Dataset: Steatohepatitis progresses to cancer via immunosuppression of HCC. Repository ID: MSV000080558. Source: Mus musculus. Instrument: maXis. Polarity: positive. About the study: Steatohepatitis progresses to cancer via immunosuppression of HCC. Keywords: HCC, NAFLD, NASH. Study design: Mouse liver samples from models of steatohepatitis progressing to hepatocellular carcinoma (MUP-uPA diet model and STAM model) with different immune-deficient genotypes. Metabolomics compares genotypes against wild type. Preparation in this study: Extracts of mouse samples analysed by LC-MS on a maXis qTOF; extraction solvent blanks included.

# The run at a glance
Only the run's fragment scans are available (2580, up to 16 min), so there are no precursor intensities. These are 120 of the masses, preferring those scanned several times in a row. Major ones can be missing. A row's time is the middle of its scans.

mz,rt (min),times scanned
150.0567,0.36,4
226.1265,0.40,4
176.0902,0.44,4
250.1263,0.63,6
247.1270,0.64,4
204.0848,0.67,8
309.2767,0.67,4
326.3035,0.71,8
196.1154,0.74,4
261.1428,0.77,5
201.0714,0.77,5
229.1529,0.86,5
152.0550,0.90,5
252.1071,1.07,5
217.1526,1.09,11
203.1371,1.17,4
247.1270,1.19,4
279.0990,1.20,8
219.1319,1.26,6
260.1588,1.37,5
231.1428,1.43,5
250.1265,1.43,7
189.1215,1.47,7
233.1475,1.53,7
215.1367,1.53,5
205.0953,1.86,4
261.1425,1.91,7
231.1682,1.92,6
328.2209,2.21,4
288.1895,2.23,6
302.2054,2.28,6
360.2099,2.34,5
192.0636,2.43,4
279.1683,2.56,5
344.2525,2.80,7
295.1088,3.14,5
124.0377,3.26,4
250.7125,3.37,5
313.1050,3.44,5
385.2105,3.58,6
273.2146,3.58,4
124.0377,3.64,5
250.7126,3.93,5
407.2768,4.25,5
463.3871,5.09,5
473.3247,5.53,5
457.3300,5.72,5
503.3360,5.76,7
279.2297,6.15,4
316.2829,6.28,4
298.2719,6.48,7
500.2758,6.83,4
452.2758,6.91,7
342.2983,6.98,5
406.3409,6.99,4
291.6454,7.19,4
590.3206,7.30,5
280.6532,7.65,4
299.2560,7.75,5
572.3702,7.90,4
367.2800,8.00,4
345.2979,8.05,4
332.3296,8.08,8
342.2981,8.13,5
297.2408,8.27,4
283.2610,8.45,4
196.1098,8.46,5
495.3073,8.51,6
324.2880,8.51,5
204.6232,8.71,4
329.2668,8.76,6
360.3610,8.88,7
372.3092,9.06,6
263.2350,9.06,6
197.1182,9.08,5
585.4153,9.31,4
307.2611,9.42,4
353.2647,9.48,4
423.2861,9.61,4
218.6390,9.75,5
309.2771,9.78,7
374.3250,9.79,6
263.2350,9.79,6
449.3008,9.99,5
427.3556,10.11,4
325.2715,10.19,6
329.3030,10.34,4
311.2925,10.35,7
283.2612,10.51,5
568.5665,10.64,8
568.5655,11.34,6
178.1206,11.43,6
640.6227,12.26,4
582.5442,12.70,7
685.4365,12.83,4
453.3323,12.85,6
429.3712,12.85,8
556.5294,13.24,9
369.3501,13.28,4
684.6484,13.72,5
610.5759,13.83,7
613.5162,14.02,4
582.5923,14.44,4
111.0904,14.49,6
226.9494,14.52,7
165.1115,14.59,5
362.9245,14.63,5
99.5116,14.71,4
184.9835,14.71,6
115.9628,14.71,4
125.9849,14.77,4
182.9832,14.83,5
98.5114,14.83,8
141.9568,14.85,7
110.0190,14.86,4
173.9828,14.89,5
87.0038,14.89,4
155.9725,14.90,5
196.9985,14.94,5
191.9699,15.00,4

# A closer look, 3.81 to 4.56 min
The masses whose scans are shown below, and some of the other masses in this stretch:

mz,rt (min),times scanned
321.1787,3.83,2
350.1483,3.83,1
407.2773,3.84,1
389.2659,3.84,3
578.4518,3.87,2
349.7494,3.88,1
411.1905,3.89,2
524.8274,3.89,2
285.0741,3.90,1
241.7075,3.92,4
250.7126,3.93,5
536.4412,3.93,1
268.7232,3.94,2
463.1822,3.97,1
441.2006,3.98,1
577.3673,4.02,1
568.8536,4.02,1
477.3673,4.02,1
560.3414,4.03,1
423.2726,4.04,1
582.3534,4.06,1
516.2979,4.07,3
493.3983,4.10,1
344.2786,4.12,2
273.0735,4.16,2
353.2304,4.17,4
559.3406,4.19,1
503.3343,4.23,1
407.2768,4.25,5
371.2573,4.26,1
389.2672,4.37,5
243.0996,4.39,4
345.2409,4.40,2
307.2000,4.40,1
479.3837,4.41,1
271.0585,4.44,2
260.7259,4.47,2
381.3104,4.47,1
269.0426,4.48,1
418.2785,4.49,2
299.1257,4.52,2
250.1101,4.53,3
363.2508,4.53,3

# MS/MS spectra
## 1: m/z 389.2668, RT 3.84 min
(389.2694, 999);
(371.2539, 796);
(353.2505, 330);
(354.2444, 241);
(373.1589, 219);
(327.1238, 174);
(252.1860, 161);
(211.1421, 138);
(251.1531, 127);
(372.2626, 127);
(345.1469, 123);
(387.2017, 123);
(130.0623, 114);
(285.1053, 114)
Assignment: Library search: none. Formula: undetermined. Losses from the precursor: H2O to 371.2539.

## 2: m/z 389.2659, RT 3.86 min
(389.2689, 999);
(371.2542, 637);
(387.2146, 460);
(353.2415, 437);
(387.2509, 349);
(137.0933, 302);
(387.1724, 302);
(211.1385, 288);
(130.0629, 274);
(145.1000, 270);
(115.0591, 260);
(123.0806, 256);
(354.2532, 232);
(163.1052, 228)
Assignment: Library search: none. Formula: undetermined. Losses from the precursor: H2O to 371.2542, 2 H2O to 353.2415. By mass alone: 163.1052 C6H15N2O3+, 145.1000 C11H13+, 123.0806 C8H11O+.

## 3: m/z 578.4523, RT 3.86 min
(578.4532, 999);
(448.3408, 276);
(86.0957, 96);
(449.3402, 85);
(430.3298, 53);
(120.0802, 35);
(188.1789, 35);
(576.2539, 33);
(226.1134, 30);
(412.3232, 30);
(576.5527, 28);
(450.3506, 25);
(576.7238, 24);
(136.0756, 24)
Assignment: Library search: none. Formula: undetermined. By mass alone: 136.0756 C8H10NO+, 120.0802 C8H10N+, 86.0957 C5H12N+. Commonly read as 86.0957 (leucine or isoleucine immonium), though other structures fit.

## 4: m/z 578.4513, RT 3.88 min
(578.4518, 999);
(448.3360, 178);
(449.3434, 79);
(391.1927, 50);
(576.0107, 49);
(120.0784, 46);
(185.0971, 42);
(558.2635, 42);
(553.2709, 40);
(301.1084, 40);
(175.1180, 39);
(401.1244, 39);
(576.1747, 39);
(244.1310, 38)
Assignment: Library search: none. Formula: undetermined.

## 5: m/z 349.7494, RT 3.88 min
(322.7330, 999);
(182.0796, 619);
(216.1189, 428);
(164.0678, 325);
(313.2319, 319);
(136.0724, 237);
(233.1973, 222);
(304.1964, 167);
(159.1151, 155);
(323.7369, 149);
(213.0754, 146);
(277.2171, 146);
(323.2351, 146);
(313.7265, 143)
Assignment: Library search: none. Formula: undetermined. Losses from the precursor: 2 H2O to 313.7265.

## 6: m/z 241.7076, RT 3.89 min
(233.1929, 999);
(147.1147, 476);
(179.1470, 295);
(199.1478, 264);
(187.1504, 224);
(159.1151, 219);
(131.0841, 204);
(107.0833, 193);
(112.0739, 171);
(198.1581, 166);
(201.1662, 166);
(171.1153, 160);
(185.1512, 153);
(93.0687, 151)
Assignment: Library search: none. Formula: undetermined.

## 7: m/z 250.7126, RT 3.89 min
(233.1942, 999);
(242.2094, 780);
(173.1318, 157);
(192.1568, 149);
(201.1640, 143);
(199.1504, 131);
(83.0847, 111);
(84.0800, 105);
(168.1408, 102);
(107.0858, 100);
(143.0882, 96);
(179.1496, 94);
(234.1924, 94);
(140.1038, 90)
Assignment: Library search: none. Formula: undetermined.

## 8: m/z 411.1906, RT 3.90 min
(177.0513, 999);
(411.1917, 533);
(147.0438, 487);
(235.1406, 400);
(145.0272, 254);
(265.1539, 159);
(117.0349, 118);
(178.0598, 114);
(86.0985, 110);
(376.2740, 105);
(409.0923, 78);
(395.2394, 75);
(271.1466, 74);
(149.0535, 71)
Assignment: C23H27N2O5+; most likely C23H26N2O5 as [M+H]+. No structure assigned. (p = 0.80).
Chance of each structure for C23H26N2O5 [M+H]+:
COc1cc(C=CC(=O)NCCCCNC(=O)C=Cc2ccc(O)cc2)ccc1O 38%
Coumaroyl feruloylputrescine, COc1cc(C=CC(=O)N(CCCCN)C(=O)C=Cc2ccc(O)cc2)ccc1O 6%
none of these 56%
Assigned peaks:
411.1917 = precursor
271.1466 = C21H19+
265.1539 = C14H21N2O3+
235.1406 = C13H19N2O2+
149.0535 = C4H9N2O4+
147.0438 = C9H7O2+
145.0272 = C9H5O2+

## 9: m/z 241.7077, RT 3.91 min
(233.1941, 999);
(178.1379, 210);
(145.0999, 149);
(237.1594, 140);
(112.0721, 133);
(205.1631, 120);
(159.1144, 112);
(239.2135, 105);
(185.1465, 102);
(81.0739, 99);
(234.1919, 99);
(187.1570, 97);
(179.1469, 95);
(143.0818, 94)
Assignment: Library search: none. Formula: undetermined.

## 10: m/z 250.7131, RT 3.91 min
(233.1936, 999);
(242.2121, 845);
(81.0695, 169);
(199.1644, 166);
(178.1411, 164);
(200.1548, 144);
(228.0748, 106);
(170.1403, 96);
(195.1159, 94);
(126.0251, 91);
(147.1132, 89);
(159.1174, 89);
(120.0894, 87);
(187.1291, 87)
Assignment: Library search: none. Formula: undetermined.

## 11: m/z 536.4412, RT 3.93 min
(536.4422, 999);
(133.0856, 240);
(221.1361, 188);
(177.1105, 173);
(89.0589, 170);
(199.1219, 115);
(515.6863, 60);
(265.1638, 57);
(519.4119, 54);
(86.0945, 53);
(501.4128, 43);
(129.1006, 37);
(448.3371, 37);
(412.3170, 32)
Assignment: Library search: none. Formula: undetermined. Losses from the precursor: NH3 to 519.4119. By mass alone: 89.0589 C4H9O2+, 86.0945 C5H12N+. Commonly read as 89.0589 (polyethylene glycol unit), 86.0945 (leucine or isoleucine immonium), though other structures fit.

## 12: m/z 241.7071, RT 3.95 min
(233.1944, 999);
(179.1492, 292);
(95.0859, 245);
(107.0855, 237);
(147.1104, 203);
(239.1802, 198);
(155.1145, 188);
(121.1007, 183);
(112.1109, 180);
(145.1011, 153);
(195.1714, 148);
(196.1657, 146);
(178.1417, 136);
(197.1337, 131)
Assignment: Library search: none. Formula: undetermined.

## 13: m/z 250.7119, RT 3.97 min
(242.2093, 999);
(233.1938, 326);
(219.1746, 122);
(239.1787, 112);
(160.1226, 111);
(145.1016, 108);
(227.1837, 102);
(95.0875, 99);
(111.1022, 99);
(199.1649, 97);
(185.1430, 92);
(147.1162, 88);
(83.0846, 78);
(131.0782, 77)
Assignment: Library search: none. Formula: undetermined.

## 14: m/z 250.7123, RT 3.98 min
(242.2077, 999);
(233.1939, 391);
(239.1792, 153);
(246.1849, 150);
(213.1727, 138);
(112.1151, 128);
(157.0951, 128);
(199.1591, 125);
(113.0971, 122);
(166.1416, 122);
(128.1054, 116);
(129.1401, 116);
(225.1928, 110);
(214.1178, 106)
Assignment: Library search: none. Formula: undetermined.

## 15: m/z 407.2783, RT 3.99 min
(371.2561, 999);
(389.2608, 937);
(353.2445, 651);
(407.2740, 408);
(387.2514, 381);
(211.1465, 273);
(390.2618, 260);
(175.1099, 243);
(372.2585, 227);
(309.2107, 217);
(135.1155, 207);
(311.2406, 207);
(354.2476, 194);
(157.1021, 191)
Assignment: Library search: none. Formula: undetermined. Losses from the precursor: 2 H2O to 371.2561, 3 H2O to 353.2445.

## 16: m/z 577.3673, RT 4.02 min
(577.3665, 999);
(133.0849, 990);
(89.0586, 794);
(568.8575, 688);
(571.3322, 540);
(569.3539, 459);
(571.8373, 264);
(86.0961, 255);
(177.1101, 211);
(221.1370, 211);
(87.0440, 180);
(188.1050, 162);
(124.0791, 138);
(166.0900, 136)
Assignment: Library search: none. Formula: undetermined. By mass alone: 89.0586 C4H9O2+, 87.0440 C4H7O2+, 86.0961 C5H12N+. Commonly read as 89.0586 (polyethylene glycol unit), 86.0961 (leucine or isoleucine immonium), though other structures fit.

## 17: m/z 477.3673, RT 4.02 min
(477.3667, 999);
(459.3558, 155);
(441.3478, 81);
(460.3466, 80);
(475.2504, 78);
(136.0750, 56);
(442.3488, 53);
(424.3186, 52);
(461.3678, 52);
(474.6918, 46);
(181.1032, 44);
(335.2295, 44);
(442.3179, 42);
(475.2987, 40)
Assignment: Ion formula probably C28H49N2O4+.

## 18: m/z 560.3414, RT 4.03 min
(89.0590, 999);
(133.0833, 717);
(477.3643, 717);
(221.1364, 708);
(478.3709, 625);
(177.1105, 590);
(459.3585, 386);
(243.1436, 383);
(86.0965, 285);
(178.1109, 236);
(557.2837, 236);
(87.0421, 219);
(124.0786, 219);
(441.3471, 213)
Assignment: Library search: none. Formula: undetermined. By mass alone: 89.0590 C4H9O2+, 87.0421 C4H7O2+, 86.0965 C5H12N+. Commonly read as 89.0590 (polyethylene glycol unit), 86.0965 (leucine or isoleucine immonium), though other structures fit.

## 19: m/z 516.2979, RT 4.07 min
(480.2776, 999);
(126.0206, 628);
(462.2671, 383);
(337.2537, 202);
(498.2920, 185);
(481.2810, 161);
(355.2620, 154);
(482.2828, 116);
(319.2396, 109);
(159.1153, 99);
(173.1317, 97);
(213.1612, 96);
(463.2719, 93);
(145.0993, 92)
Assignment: [M+H]+ of C26H45NO7S; best candidate, uncertain: taurohyocholic acid, CC(CCC(=O)NCCS(=O)(=O)O)C1CCC2C3C(O)C(O)C4CC(O)CCC4(C)C3CCC12C. (p = 0.55). Likely class: Steroids and steroid derivatives.
Chance of each structure for C26H45NO7S [M+H]+:
taurohyocholic acid, CC(CCC(=O)NCCS(=O)(=O)O)C1CCC2C3C(O)C(O)C4CC(O)CCC4(C)C3CCC12C 55%
CC(CCC(=O)NCCS(=O)(=O)O)C1CCC2C3CC(O)C4CC(O)CCC4(C)C3CC(O)C12C 7%
CC(CCC(=O)NCCS(=O)(=O)O)C1CCC2C3(O)CCC4CC(O)CCC4(C)C3CC(O)C12C 5%
none of these 33%
Assigned peaks:
480.2776 = C26H42NO5S+ (loss of 2 H2O)
462.2671 = C26H40NO4S+ (loss of 3 H2O)
319.2396 = C24H31+
213.1612 = C16H21+
173.1317 = C13H17+
159.1153 = C12H15+
145.0993 = C11H13+
126.0206 = C2H8NO3S+

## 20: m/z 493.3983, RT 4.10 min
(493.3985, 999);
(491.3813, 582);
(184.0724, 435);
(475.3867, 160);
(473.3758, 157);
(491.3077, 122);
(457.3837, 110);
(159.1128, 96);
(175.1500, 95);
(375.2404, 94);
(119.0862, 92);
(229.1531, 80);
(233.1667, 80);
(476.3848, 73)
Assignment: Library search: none. Formula candidates: C26H57N2O4S+ 0.18. Losses from the precursor: H2O to 475.3867.

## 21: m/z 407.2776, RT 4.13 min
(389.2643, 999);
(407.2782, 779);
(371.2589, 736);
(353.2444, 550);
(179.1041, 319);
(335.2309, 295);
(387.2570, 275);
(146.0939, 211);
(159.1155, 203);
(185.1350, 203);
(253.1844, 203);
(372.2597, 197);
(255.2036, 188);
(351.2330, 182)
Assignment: Ion formula C24H39O5+; adduct and structure open.

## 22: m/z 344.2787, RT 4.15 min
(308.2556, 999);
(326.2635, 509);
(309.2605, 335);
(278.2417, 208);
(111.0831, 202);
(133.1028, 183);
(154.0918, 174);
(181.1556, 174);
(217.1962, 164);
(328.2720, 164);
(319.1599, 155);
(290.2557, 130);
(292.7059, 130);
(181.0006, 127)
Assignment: Ion formula C19H38NO4+; adduct and structure open. Some main peaks are unassigned, so the spectrum may be mixed.

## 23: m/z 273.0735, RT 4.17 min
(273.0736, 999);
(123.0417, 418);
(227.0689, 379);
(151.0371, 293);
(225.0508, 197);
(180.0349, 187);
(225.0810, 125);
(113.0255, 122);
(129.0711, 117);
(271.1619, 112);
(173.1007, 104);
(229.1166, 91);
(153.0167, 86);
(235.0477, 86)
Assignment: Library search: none. Formula: undetermined. Losses from the precursor: CH2O2 to 227.0689. By mass alone: 173.1007 C6H13N4O2+.

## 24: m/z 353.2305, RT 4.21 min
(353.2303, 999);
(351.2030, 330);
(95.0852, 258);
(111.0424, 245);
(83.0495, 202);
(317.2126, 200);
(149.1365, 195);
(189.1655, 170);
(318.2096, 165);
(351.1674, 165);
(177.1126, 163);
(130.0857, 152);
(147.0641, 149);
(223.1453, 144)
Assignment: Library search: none. Formula: undetermined. By mass alone: 95.0852 C7H11+, 83.0495 C5H7O+.

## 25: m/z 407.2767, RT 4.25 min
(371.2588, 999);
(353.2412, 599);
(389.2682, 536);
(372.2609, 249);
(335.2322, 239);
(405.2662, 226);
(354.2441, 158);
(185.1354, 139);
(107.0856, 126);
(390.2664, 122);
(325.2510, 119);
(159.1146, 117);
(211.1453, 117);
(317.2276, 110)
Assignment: C24H39O5+; most likely C24H38O5 as [M+H]+. No structure assigned. (p = 0.74). Likely class: Steroids and steroid derivatives.
Chance of each structure for C24H38O5 [M+H]+:
3-Dehydrocholic acid, CC(CCC(=O)O)C1CCC2C3C(O)CC4CC(=O)CCC4(C)C3CC(O)C12C 23%
none of these 77%
Assigned peaks:
389.2682 = C24H37O4+ (loss of H2O)
353.2412 = C24H33O2+ (loss of 3 H2O)
335.2322 = C24H31O+
325.2510 = C23H33O+
317.2276 = C17H33O5+ (loss of C7H6)
211.1453 = C16H19+
159.1146 = C12H15+
107.0856 = C8H11+

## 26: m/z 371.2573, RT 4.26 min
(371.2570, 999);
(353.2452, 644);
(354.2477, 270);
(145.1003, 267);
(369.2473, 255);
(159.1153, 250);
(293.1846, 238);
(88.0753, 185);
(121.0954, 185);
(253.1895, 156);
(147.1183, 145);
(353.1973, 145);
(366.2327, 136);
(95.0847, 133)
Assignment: Ion formula probably C24H35O3+. Possibly formed in the source.

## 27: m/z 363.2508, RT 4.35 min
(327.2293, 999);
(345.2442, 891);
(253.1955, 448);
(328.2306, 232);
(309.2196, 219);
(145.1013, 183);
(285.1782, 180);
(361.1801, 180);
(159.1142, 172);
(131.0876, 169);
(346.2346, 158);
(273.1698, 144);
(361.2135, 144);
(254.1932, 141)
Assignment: Ion formula C22H35O4+; adduct and structure open.

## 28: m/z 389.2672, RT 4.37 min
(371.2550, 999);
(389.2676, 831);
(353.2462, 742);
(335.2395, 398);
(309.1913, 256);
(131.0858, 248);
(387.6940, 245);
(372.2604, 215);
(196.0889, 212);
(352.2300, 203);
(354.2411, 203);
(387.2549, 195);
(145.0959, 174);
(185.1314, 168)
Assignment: Ion formula C24H37O4+; adduct and structure open.

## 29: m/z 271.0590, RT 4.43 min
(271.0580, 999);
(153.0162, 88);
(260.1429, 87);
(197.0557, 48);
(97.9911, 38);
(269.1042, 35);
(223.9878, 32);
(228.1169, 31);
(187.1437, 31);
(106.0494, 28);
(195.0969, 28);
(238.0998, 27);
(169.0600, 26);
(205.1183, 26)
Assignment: Ion formula probably C15H11O5+.

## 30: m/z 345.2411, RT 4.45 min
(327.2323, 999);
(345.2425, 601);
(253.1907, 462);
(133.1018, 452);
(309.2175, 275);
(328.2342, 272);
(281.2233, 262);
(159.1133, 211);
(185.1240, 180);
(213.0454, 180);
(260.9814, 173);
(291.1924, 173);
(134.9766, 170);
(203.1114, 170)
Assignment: Ion formula C22H33O3+; adduct and structure open.

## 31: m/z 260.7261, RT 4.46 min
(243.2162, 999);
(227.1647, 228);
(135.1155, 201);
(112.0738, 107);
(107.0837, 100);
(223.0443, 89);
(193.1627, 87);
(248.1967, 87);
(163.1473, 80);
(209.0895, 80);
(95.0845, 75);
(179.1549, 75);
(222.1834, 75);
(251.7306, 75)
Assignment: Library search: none. Formula: undetermined.

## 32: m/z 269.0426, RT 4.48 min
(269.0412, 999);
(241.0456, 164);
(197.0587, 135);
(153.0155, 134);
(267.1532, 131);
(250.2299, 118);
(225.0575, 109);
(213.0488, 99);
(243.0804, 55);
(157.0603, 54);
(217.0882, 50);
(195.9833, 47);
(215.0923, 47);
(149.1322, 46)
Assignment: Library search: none. Formula: undetermined. Losses from the precursor: CO to 241.0456.

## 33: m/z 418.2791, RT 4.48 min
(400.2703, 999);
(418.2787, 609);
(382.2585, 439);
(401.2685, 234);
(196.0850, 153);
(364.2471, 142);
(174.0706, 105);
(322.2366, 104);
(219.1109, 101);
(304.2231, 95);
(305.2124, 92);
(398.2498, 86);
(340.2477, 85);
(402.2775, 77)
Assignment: Ion formula probably C21H40NO7+.

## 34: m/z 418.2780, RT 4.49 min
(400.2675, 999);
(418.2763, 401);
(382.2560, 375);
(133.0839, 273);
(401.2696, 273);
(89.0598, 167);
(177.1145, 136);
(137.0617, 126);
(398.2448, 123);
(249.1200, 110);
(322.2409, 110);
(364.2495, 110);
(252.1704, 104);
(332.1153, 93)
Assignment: Ion formula probably C21H40NO7+. (p = 0.58).
Chance of each structure for C21H39NO7 [M+H]+:
Sphingofungin E, CCCCCCC(=O)CCCCCCC=CC(O)C(O)C(O)C(N)(CO)C(=O)O 38%
none of these 62%
Assigned peaks:
418.2763 = precursor
400.2675 = C21H38NO6+ (loss of H2O)
382.2560 = C21H36NO5+ (loss of 2 H2O)
133.0839 = C6H13O3+
89.0598 = C4H9O2+

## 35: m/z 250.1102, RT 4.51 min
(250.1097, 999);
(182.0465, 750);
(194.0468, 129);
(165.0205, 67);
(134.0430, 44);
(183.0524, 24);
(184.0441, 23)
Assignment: [M+H]+ of C11H15N5S; best candidate, uncertain: N-(3-methylbut-2-enyl)-2-methylsulfanyl-7H-purin-6-amine, CSc1nc(NCC=C(C)C)c2[nH]cnc2n1. This scan alone may not settle the call. (p = 0.54).
Chance of each structure for C11H15N5S [M+H]+:
N-(3-methylbut-2-enyl)-2-methylsulfanyl-7H-purin-6-amine, CSc1nc(NCC=C(C)C)c2[nH]cnc2n1 54%
none of these 46%
Assigned peaks:
250.1097 = precursor
194.0468 = C7H8N5S+ (loss of C4H8)
182.0465 = C6H8N5S+ (loss of C5H8)
165.0205 = C6H5N4S+ (loss of C5H11N)

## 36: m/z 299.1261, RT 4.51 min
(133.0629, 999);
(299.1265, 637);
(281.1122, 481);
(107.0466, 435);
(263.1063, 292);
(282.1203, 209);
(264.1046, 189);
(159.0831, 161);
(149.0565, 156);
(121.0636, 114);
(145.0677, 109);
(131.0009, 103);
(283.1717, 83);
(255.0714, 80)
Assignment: [M+H]+ of C18H18O4; best candidate, uncertain: Enterolactone, O=C1OCC(Cc2cccc(O)c2)C1Cc1cccc(O)c1.

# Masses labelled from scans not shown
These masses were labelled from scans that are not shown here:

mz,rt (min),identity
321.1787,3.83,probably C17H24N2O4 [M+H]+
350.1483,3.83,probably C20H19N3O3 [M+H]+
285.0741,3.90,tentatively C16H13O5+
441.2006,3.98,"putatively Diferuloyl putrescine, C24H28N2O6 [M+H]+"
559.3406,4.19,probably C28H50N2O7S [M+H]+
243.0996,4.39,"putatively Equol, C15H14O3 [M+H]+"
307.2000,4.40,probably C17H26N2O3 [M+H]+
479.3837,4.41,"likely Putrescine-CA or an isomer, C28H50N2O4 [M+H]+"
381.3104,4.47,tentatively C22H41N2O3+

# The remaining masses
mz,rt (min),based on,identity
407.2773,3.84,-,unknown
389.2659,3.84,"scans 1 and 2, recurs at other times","unknown (perhaps background, or a peak's tail)"
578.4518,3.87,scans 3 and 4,unknown
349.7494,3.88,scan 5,unknown
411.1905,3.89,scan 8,probably C23H26N2O5 [M+H]+
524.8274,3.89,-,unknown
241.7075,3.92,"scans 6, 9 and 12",unknown
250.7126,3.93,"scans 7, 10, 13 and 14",unknown
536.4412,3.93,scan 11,unknown
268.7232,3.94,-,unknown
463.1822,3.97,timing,probably [M+Na]+ of the molecule that gives 441.2006 (putatively Diferuloyl putrescine)
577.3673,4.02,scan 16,unknown
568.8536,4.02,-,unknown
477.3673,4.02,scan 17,tentatively C28H49N2O4+
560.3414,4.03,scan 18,unknown
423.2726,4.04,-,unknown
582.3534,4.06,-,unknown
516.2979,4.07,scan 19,"tentatively taurohyocholic acid, C26H45NO7S [M+H]+"
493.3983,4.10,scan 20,unknown
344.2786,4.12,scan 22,probably C19H38NO4+ (the spectrum may be mixed)
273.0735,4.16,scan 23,unknown
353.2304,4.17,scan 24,unknown
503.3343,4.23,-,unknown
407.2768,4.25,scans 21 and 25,probably C24H38O5 [M+H]+
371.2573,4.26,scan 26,tentatively C24H35O3+
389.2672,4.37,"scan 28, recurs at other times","probably C24H37O4+ (perhaps background, or a peak's tail)"
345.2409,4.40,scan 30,probably C22H33O3+
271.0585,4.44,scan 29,tentatively C15H11O5+
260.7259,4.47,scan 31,unknown
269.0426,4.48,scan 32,unknown
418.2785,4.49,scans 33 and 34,tentatively C21H40NO7+
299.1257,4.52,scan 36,"tentatively Enterolactone, C18H18O4 [M+H]+"
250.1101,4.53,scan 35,"tentatively N-(3-methylbut-2-enyl)-2-methylsulfanyl-7H-purin-6-amine, C11H15N5S [M+H]+"
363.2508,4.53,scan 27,probably C22H35O4+

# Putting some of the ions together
- At 3.98 min, 2 masses probably come from one molecule, putatively Diferuloyl putrescine (C24H28N2O6): 441.2006 [M+H]+ and 463.1822 [M+Na]+.